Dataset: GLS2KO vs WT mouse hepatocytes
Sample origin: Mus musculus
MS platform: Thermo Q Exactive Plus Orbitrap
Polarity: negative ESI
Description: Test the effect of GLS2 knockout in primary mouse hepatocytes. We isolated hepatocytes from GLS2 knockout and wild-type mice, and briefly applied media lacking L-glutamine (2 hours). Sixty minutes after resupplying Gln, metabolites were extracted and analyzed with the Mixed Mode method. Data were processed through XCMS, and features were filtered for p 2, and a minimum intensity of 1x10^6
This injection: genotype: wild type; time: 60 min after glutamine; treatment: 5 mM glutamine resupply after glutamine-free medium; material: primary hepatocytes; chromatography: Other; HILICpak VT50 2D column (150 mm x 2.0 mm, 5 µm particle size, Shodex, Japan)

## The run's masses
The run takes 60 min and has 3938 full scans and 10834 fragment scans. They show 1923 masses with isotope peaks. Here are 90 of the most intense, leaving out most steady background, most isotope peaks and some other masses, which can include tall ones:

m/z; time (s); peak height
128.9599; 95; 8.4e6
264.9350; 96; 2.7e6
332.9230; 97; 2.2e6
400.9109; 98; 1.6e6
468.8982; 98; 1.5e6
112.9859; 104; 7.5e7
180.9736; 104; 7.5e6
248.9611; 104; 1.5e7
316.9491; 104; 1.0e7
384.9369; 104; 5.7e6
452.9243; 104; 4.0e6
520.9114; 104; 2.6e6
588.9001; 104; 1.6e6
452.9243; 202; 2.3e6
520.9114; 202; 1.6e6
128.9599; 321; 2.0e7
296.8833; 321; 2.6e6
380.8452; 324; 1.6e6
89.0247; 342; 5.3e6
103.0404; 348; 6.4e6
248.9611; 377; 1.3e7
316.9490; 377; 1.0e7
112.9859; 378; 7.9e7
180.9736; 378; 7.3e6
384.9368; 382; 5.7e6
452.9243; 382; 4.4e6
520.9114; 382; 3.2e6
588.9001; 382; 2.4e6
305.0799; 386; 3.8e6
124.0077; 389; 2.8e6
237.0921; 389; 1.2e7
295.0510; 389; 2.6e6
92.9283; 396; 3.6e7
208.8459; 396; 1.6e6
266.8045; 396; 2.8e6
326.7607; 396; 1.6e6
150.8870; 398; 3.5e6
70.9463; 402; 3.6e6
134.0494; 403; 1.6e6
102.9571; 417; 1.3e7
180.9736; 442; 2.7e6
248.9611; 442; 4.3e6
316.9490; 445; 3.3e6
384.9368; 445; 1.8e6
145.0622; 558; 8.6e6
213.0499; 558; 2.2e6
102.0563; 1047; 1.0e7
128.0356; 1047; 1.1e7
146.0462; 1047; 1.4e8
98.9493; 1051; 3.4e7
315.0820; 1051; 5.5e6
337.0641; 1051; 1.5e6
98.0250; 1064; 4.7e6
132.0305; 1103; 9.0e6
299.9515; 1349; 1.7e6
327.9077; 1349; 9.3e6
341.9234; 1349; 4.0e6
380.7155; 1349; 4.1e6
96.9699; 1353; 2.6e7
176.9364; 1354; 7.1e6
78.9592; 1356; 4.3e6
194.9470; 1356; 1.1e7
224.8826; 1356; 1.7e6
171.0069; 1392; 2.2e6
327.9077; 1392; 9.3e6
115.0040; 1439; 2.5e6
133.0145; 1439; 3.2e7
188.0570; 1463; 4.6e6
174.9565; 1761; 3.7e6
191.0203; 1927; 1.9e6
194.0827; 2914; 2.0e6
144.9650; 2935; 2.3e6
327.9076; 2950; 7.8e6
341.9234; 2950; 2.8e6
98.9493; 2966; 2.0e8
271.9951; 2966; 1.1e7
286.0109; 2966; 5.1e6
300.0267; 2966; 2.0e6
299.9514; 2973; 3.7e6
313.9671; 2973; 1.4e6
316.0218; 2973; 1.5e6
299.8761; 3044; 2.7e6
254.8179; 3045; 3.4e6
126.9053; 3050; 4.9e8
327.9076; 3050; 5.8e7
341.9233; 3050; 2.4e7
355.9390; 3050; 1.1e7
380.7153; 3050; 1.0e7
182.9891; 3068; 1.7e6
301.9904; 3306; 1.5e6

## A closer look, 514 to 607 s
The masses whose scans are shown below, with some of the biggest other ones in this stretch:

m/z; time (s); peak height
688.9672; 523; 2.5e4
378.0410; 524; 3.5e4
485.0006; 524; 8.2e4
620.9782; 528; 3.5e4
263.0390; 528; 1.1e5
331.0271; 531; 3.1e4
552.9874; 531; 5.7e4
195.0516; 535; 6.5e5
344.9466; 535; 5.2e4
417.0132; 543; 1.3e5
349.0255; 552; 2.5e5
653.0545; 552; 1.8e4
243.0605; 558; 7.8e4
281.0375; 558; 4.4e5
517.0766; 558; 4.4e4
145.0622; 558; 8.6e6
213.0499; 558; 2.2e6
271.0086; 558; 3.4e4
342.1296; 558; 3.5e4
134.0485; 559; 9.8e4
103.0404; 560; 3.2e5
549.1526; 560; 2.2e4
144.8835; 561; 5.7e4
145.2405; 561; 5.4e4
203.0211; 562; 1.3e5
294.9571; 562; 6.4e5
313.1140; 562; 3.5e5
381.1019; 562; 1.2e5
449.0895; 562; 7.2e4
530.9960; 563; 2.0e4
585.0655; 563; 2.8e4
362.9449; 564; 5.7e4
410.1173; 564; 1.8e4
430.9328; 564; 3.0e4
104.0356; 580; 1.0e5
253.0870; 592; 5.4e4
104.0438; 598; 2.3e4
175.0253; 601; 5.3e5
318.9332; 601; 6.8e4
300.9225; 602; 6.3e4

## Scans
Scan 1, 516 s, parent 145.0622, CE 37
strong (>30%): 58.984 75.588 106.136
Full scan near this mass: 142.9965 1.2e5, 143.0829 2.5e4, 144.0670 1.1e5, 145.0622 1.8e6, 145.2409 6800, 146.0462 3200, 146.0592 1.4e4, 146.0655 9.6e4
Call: The ion is C5H9N2O3-. A better scan would help confirm this. Some main peaks are unassigned, so the spectrum may be mixed.

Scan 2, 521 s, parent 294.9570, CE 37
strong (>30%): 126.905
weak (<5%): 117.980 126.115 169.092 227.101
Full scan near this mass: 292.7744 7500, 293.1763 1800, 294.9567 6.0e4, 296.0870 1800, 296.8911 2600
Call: Reads as inorganic or metal-containing ion.

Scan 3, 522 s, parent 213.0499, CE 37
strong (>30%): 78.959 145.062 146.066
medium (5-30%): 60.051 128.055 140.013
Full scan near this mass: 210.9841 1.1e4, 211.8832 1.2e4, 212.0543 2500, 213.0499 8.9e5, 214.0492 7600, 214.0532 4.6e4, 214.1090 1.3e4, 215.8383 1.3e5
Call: Elutes with scan 1, and together they fit one molecule, C5H10N2O3, as [M-H]- there and [M-H+HCOONa]- here. So this ion is probably C6H10N2NaO5-.

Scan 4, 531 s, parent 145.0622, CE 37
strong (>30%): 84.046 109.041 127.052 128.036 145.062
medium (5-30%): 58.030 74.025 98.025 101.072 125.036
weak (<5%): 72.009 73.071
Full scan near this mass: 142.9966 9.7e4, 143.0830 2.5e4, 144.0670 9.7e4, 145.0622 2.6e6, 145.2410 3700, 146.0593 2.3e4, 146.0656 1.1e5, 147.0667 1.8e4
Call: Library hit: Glutamine; C5H10N2O3; [M-H]-; C(=O)(O)C(N)CCC(=N)O.
Peaks: 145.062 C5H9N2O3- precursor; 128.036 C5H6NO3- (NH3 lost); 127.052 C5H7N2O2- (H2O lost); 109.041 C5H5N2O- (2 H2O lost); 101.072 C4H9N2O- (CO2 lost); 98.025 C4H4NO2- (CH5NO lost); 84.046 C4H6NO- (CH3NO2 lost); 74.025 C2H4NO2- glycinate; 72.009 C2H2NO2- (C3H7NO lost); 58.030 C2H4NO- (C3H5NO2 lost)

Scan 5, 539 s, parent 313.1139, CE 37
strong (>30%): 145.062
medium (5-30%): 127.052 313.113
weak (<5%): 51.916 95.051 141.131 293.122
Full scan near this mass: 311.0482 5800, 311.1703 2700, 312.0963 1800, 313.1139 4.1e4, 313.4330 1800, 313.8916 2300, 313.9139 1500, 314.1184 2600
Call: Appears at about the same time as scan 4, and together they fit one molecule, C5H10N2O3, as [M-H]- there and [2M+Na-2H]- here. From this scan alone: Ion formula probably C12H17N4O6-.
Peaks: 313.113 C12H17N4O6- precursor; 145.062 C5H9N2O3-; 127.052 C5H7N2O2-

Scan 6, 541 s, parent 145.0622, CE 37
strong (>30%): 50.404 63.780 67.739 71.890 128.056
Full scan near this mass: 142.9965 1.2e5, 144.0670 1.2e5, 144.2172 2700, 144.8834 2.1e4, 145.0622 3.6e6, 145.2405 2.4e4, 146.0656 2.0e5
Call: The ion is C5H9N2O3-. A better scan would help confirm this. Some main peaks are unassigned, so the spectrum may be mixed.

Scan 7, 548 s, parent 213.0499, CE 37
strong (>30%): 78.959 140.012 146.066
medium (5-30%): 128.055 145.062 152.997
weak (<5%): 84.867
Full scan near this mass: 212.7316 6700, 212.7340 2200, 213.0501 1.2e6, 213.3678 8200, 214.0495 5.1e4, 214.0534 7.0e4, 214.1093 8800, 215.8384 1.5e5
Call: This mass peaks at the same time as that of scan 4, and together they fit one molecule, C5H10N2O3, as [M-H]- there and [M-H+HCOONa]- here. The ion is then C6H10N2NaO5-.

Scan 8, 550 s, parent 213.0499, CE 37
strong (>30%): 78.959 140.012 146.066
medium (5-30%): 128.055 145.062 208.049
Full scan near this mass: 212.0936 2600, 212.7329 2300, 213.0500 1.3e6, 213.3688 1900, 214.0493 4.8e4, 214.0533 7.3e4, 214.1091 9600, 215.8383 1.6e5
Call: This mass peaks at the same time as that of scan 4, and together they fit one molecule, C5H10N2O3, as [M-H]- there and [M-H+HCOONa]- here. That would make the ion C6H10N2NaO5-.

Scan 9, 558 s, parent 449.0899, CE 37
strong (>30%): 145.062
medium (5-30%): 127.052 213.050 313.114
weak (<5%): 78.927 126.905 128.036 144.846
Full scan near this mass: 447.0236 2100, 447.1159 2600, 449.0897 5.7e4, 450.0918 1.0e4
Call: Tentative formulas, best first: C12H21N2O16- 0.10.

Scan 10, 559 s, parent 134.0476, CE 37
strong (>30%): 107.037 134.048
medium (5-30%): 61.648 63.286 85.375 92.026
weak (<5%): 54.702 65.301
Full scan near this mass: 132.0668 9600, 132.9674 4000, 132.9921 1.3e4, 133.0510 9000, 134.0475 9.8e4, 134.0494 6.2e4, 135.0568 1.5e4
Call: The ion is C5H4N5-.
Peaks: 134.048 C5H4N5- precursor; 107.037 C4H3N4- (HCN lost); 92.026 C4H2N3- (CH2N2 lost)

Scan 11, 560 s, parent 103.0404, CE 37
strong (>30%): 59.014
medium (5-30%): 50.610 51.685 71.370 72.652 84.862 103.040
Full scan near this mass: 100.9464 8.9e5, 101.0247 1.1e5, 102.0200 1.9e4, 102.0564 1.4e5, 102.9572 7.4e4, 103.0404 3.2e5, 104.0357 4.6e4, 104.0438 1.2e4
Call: The ion is C4H7O3-. A better scan would help confirm this.
Peaks: 103.040 C4H7O3- precursor; 59.014 C2H3O2- (C2H4O lost)

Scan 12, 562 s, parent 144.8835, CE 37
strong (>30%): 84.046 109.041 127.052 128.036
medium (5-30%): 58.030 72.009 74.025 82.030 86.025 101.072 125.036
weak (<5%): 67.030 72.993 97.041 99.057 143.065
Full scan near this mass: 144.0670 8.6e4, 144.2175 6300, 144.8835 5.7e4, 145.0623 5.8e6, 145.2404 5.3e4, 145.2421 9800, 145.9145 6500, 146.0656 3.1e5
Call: No annotation. The spectrum may be mixed.

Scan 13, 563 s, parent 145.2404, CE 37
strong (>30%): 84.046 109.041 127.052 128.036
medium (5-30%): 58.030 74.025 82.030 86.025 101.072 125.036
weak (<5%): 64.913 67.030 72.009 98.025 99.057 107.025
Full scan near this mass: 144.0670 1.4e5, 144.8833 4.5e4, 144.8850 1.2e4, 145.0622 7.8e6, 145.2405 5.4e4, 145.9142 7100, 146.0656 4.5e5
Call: Unknown. The spectrum may be mixed.

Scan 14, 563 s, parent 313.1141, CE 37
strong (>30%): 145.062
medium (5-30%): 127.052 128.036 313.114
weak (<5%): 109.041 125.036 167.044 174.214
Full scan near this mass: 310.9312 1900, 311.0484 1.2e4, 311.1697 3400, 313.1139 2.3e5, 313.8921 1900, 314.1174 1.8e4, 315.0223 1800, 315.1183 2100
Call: This mass peaks at the same time as that of scan 4, and the two masses fit one molecule, C5H10N2O3, as [M-H]- there and [2M+Na-2H]- here. From this scan alone: Ion formula probably C12H17N4O6-.
Peaks: 313.114 C12H17N4O6- precursor; 145.062 C5H9N2O3-; 128.036 C5H6NO3-; 127.052 C5H7N2O2-

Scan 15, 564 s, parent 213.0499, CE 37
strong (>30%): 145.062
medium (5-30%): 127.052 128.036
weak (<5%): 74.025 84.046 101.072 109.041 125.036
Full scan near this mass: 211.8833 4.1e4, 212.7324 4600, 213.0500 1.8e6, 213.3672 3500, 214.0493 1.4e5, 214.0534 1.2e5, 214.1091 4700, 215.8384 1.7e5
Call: This mass peaks at the same time as that of scan 4, and the two masses fit one molecule, C5H10N2O3, as [M-H]- there and [M-H+HCOONa]- here. The ion is then C6H10N2NaO5-.
Peaks: 145.062 C5H9N2O3- (CHNaO2 lost); 128.036 C5H6NO3- (CH4NNaO2 lost); 127.052 C5H7N2O2- (CH3NaO3 lost)

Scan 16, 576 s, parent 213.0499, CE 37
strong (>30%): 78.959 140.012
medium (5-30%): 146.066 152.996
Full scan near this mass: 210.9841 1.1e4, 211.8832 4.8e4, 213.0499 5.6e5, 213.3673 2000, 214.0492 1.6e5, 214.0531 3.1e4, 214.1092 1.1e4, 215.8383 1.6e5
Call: This mass peaks at the same time as that of scan 4, and the two masses fit one molecule, C5H10N2O3, as [M-H]- there and [M-H+HCOONa]- here. That would make the ion C6H10N2NaO5-.

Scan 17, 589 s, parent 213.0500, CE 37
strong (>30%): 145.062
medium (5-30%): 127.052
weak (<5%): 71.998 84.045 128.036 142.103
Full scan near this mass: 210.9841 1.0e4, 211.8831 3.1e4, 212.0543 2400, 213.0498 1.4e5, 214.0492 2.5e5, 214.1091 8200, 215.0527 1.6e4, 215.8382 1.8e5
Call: This mass peaks at the same time as that of scan 4, and together they fit one molecule, C5H10N2O3, as [M-H]- there and [M-H+HCOONa]- here. Tentatively Glutamine, NC(=O)CCC(N)C(=O)O (C5H10N2O3, [M-H+HCOONa]-). This ion alone may not settle the call.
Peaks: 145.062 C5H9N2O3- (CHNaO2 lost); 127.052 C5H7N2O2- (CH3NaO3 lost)

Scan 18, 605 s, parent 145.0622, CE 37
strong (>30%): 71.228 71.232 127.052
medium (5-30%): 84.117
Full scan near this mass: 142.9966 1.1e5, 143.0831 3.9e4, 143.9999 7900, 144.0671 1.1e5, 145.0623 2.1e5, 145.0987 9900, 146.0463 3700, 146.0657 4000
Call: The ion is C5H9N2O3-. A better scan would help confirm this. Some main peaks are unassigned, so the spectrum may be mixed.

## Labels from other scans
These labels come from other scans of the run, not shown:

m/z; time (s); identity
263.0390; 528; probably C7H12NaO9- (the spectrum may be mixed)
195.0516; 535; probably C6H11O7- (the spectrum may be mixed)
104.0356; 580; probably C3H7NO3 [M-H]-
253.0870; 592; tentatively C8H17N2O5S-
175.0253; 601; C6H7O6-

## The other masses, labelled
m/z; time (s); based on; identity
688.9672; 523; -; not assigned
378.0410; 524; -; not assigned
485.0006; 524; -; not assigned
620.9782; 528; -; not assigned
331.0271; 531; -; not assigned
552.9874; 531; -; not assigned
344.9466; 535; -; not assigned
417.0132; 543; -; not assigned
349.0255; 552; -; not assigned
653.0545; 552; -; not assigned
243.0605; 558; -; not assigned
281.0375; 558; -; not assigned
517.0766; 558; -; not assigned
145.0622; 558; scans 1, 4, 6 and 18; putatively Glutamine, C5H10N2O3 [M-H]-
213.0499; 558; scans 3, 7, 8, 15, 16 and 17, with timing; probably [M-H+HCOONa]- of the molecule that gives 145.0622 (putatively Glutamine)
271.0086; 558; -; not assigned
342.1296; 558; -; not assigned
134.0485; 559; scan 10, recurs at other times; C5H4N5- (perhaps background, or a peak's tail)
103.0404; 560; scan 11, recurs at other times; probably C4H7O3- (perhaps background, or a peak's tail)
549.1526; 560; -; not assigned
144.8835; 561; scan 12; not assigned
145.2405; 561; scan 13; not assigned
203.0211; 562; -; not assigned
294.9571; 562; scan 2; probably an inorganic or metal-containing ion
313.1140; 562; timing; probably [2M+Na-2H]- of the molecule that gives 145.0622 (putatively Glutamine)
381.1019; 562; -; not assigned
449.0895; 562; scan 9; not assigned
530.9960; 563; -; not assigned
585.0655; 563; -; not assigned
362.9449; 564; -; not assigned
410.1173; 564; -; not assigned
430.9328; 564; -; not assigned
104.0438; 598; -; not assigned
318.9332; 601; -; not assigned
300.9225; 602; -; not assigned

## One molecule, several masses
- At 558 s, 3 masses probably come from one molecule, putatively Glutamine (C5H10N2O3): 145.0622 [M-H]-, 213.0499 [M-H+HCOONa]- and 313.1140 [2M+Na-2H]-.